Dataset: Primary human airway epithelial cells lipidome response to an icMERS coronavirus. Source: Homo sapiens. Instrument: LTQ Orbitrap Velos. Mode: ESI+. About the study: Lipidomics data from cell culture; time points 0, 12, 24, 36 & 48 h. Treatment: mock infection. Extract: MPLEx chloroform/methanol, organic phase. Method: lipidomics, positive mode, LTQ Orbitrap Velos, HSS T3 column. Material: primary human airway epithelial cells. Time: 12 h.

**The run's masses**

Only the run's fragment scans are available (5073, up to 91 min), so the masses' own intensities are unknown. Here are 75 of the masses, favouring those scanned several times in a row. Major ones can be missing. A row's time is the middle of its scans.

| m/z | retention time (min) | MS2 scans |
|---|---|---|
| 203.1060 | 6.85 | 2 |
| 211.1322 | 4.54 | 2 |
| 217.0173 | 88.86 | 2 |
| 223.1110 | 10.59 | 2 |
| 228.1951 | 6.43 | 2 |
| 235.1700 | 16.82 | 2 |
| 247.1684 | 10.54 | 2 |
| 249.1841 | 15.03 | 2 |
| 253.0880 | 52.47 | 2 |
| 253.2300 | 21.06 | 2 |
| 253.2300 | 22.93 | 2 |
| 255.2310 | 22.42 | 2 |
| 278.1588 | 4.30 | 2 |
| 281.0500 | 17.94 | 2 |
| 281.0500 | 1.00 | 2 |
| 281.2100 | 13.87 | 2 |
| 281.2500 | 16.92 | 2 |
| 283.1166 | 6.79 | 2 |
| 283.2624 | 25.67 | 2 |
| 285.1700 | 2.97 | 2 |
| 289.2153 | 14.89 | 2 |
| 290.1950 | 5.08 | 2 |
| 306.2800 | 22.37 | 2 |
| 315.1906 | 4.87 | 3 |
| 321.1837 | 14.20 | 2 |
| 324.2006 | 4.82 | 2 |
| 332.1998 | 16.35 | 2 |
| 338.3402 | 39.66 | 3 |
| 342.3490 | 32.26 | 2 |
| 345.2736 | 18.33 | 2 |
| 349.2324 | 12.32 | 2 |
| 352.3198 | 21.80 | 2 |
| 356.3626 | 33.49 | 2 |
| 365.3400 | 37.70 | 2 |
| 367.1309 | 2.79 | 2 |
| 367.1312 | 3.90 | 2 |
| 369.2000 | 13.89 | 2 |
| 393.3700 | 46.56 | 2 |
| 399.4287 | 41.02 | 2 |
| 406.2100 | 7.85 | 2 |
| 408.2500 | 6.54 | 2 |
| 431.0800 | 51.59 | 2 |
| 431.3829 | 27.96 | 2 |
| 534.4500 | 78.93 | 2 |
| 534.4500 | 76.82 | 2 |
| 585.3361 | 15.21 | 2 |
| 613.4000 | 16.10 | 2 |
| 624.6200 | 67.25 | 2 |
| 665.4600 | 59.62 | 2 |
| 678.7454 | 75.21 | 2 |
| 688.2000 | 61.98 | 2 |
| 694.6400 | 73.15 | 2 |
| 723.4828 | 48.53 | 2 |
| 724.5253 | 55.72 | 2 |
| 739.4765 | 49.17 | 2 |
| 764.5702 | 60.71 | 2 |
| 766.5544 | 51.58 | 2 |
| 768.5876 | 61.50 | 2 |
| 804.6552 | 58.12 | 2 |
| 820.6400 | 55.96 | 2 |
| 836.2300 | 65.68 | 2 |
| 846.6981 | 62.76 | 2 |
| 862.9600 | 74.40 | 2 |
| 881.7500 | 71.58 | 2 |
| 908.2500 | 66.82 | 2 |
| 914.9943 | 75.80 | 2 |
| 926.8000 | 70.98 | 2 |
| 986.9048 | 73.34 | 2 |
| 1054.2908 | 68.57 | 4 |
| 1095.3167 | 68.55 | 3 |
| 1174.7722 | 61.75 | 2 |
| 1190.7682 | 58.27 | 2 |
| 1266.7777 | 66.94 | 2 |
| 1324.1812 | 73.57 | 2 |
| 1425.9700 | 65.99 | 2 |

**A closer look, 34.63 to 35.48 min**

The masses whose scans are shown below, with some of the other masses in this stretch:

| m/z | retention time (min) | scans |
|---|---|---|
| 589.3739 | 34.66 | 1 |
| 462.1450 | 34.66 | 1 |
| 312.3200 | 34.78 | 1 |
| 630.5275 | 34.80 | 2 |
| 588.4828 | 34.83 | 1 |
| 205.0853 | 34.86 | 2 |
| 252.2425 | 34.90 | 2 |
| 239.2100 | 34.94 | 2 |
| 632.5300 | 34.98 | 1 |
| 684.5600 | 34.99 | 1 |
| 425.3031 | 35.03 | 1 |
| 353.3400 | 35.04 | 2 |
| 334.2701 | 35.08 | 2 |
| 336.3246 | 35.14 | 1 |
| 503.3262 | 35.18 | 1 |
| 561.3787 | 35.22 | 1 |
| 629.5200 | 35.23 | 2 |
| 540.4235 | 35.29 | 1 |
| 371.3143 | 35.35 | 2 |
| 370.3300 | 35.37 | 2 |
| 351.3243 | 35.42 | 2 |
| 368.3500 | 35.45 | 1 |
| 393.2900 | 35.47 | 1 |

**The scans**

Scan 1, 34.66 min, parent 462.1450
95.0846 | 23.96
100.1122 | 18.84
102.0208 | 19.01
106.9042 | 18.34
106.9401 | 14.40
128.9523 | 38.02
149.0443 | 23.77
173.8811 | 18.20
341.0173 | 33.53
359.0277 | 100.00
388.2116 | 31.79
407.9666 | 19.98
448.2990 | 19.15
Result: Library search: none. No formula scored well. Low-mass fragments fit 100.1122 C6H14N+, 95.0846 C7H11+.

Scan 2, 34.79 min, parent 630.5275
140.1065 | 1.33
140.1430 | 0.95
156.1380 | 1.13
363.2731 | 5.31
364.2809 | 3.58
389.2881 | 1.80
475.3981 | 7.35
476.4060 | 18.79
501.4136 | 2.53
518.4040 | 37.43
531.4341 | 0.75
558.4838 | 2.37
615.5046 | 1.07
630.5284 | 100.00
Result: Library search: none. Formula candidates: C36H72NO7+, score 0.85. Under C36H72NO7+: fragment formulas: 518.4040 C28H56NO7+, 501.4136 C29H57O6+, 475.3981 C27H55O6+, 389.2881 C21H41O6+, 363.2731 C19H39O6+.

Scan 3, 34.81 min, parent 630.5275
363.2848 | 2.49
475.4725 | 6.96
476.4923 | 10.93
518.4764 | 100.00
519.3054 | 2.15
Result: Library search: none. Formula candidates: C36H72NO7+, score 0.55.

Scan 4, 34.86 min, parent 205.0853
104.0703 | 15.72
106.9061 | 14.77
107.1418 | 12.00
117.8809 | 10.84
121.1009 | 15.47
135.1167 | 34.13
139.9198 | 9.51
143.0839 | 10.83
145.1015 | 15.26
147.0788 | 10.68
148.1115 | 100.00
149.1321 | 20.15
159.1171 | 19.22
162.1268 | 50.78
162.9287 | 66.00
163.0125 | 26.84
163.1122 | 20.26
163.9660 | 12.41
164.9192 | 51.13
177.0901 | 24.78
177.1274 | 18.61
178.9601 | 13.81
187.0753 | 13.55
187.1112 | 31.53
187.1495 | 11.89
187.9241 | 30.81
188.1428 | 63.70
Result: Best ion formula, uncertain: C12H13O3+. This spectrum alone may not be enough to confirm it.

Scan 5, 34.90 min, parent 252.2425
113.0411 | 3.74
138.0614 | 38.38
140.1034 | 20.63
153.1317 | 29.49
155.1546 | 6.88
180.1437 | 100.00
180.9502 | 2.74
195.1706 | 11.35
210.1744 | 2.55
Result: Ion formula C15H30N3+; adduct and structure open. A better scan would help confirm this. Much of the strong signal is not assigned to this ion.

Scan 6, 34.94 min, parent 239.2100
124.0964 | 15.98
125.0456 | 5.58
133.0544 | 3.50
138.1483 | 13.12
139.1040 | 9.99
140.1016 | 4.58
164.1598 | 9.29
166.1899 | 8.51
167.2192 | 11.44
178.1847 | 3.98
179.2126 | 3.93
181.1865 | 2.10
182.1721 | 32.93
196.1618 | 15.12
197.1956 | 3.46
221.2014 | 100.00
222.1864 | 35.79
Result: Ion formula C14H27N2O+; adduct and structure open. A better scan would help confirm this.

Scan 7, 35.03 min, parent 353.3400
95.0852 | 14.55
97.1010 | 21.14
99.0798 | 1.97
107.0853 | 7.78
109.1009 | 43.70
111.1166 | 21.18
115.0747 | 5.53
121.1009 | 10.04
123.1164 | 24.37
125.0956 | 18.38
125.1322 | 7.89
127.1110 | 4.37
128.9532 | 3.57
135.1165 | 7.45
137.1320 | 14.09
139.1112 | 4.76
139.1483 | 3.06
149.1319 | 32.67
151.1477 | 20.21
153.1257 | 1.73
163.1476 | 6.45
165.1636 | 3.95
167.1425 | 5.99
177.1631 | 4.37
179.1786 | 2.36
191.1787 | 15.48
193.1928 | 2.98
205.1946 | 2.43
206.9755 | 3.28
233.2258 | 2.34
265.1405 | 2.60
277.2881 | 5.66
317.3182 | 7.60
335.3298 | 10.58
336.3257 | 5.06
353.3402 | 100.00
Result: Ion C23H45O2+, likely [M+H]+ of C23H44O2; structure open.
Peak assignments:
  353.3402 = C23H45O2+ precursor
  335.3298 = C23H43O+ (H2O lost)
  317.3182 = C23H41+ (2 H2O lost)
  277.2881 = C20H37+ (C3H8O2 lost)
  191.1787 = C14H23+
  179.1786 = C13H23+ (C10H22O2 lost)
  177.1631 = C13H21+
  167.1425 = C11H19O+ (C12H26O lost)
  165.1636 = C12H21+ (C11H24O2 lost)
  163.1476 = C12H19+
  151.1477 = C11H19+
  149.1319 = C11H17+
  139.1483 = C10H19+
  139.1112 = C9H15O+
  137.1320 = C10H17+
  135.1165 = C10H15+
  127.1110 = C8H15O+
  125.1322 = C9H17+
  125.0956 = C8H13O+
  123.1164 = C9H15+
  121.1009 = C9H13+
  115.0747 = C6H11O2+
  111.1166 = C8H15+
  109.1009 = C8H13+
  107.0853 = C8H11+
  99.0798 = C6H11O+
  97.1010 = C7H13+
  95.0852 = C7H11+

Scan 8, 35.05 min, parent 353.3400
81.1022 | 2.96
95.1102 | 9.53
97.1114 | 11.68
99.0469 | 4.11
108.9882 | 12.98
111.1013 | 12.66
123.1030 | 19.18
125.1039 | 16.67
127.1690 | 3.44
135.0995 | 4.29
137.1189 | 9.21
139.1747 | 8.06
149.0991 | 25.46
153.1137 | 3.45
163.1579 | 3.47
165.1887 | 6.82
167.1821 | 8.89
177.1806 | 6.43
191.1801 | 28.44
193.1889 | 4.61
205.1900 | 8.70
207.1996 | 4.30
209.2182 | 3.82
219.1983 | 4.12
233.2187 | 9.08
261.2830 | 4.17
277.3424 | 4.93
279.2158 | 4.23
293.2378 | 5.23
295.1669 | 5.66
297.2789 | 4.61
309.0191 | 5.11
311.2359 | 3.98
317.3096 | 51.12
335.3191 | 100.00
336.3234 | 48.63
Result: Ion formula C23H45O2+; adduct and structure open. A better scan would help confirm this. Much of the strong signal is not assigned to this ion.

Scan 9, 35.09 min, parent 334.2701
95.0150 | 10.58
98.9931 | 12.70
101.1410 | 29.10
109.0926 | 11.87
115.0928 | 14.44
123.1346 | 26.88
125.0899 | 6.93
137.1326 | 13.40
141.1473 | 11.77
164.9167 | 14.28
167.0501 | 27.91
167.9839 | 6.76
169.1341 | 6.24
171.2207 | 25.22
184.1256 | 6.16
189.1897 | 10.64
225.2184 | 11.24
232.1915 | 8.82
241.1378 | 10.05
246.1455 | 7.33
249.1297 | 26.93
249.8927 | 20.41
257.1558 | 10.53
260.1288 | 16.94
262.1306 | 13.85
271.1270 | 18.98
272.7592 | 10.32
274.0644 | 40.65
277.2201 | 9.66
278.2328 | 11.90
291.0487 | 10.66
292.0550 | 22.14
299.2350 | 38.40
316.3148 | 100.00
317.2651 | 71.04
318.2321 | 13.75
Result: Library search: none. No formula scored well. Losses from the precursor: H2O + NH3 to 299.2350. Low-mass fragments fit 137.1326 C10H17+.

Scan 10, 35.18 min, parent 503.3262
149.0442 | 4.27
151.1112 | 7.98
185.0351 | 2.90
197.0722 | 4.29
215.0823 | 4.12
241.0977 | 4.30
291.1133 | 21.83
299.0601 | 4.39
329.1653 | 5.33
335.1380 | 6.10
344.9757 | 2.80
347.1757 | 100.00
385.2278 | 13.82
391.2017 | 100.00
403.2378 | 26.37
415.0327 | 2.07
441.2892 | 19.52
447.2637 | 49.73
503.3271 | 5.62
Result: Ion C30H48O4P+, likely [M+H]+ of C30H47O4P; structure open. Class: Benzene and substituted derivatives.
Possible structures for C30H47O4P [M+H]+ (probability):
  0.42 bis(2,4-ditert-butylphenyl) 2-hydroxyethyl phosphite, CC(C)(C)c1ccc(OP(OCCO)Oc2ccc(C(C)(C)C)cc2C(C)(C)C)c(C(C)(C)C)c1
  0.58 other
Peak assignments:
  503.3271 = C30H48O4P+ precursor
  447.2637 = C26H40O4P+ (C4H8 lost)
  403.2378 = C24H36O3P+ (C6H12O lost)
  391.2017 = C22H32O4P+ (C8H16 lost)
  347.1757 = C20H28O3P+ (C10H20O lost)
  335.1380 = C18H24O4P+ (C12H24 lost)
  291.1133 = C16H20O3P+
  241.0977 = C12H18O3P+
  215.0823 = C10H16O3P+
  151.1112 = C10H15O+

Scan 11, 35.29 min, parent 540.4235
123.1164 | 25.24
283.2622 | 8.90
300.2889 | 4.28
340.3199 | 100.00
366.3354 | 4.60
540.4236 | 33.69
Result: Ion formula C31H58NO6+; adduct and structure open. Class: Fatty Acyls.
Peak assignments:
  540.4236 = C31H58NO6+ precursor
  366.3354 = C23H44NO2+ (C8H14O4 lost)
  340.3199 = C21H42NO2+
  300.2889 = C18H38NO2+
  283.2622 = C18H35O2+
  123.1164 = C9H15+

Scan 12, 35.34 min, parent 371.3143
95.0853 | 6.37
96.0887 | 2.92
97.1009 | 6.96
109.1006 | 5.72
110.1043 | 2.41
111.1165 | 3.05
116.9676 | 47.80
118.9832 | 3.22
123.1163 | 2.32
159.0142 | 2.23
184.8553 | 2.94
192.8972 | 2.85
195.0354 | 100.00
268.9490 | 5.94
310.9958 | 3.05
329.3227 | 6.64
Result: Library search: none. No formula scored well. Low-mass fragments fit 109.1006 C8H13+, 97.1009 C7H13+, 95.0853 C7H11+.

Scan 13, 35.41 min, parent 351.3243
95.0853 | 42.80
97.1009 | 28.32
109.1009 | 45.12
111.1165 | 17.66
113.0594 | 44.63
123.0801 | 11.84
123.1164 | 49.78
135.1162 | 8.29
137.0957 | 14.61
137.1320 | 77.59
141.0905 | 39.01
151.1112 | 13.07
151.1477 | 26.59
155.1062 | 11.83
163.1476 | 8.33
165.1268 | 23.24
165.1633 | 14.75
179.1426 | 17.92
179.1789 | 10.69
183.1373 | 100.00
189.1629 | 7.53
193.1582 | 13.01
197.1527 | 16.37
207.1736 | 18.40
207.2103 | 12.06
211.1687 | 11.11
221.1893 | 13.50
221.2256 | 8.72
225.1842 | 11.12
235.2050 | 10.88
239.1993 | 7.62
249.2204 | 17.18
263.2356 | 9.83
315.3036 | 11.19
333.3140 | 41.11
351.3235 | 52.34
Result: Ion formula C23H43O2+; adduct and structure open.
Peak assignments:
  351.3235 = C23H43O2+ precursor
  333.3140 = C23H41O+ (H2O lost)
  315.3036 = C23H39+ (2 H2O lost)
  263.2356 = C18H31O+ (C5H12O lost)
  249.2204 = C17H29O+ (C6H14O lost)
  239.1993 = C15H27O2+ (C8H16 lost)
  235.2050 = C16H27O+ (C7H16O lost)
  225.1842 = C14H25O2+ (C9H18 lost)
  221.2256 = C16H29+ (C7H14O2 lost)
  221.1893 = C15H25O+ (C8H18O lost)
  211.1687 = C13H23O2+ (C10H20 lost)
  207.2103 = C15H27+ (C8H16O2 lost)
  207.1736 = C14H23O+ (C9H20O lost)
  197.1527 = C12H21O2+ (C11H22 lost)
  193.1582 = C13H21O+ (C10H22O lost)
  189.1629 = C14H21+
  183.1373 = C11H19O2+ (C12H24 lost)
  179.1789 = C13H23+ (C10H20O2 lost)
  179.1426 = C12H19O+ (C11H24O lost)
  165.1633 = C12H21+ (C11H22O2 lost)
  165.1268 = C11H17O+ (C12H26O lost)
  163.1476 = C12H19+ (C11H24O2 lost)
  155.1062 = C9H15O2+ (C14H28 lost)
  151.1477 = C11H19+
  151.1112 = C10H15O+
  141.0905 = C8H13O2+
  137.1320 = C10H17+
  137.0957 = C9H13O+
  135.1162 = C10H15+
  123.1164 = C9H15+
  123.0801 = C8H11O+
  113.0594 = C6H9O2+
  111.1165 = C8H15+
  109.1009 = C8H13+
  97.1009 = C7H13+
  95.0853 = C7H11+

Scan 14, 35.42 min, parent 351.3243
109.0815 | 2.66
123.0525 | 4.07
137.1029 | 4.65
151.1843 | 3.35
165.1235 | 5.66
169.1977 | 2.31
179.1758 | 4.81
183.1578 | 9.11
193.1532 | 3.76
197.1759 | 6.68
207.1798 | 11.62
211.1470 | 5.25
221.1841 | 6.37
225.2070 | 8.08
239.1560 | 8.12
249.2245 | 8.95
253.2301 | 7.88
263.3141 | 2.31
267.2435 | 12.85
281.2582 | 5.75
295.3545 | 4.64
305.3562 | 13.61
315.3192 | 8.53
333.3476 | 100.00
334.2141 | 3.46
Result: Ion formula C23H43O2+; adduct and structure open. A better scan would help confirm this. Much of the strong signal is not assigned to this ion.

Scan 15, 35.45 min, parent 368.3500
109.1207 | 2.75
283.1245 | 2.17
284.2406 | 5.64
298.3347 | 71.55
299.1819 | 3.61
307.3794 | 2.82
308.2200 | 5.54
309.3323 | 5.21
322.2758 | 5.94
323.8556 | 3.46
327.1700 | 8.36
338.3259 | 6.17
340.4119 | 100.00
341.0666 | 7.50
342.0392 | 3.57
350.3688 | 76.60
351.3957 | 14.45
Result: Ion formula C23H46NO2+; adduct and structure open. A better scan would help confirm this. Much of the strong signal is not assigned to this ion.

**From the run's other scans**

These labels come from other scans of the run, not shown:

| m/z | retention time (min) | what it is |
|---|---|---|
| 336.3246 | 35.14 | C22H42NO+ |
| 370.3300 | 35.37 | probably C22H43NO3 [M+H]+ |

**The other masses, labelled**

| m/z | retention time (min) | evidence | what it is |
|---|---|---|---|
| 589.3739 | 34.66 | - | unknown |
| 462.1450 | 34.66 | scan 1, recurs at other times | unknown (perhaps background, or a peak's tail) |
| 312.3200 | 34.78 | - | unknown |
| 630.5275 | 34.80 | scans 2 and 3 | unknown |
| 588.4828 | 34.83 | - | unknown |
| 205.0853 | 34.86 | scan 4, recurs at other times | tentatively C12H13O3+ (perhaps background, or a peak's tail) |
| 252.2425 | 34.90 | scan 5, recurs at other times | probably C15H30N3+ (the spectrum may be mixed) (perhaps background, or a peak's tail) |
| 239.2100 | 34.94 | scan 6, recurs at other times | probably C14H27N2O+ (perhaps background, or a peak's tail) |
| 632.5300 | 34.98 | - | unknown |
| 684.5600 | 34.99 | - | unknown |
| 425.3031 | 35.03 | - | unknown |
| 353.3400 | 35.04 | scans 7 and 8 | probably C23H44O2 [M+H]+ |
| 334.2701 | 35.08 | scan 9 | unknown |
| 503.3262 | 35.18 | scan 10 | probably C30H47O4P [M+H]+ |
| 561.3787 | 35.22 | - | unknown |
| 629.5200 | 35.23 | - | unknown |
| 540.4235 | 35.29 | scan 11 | C31H58NO6+ |
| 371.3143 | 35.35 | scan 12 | unknown |
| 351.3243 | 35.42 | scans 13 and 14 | C23H43O2+ |
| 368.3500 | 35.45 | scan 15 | probably C23H46NO2+ (the spectrum may be mixed) |
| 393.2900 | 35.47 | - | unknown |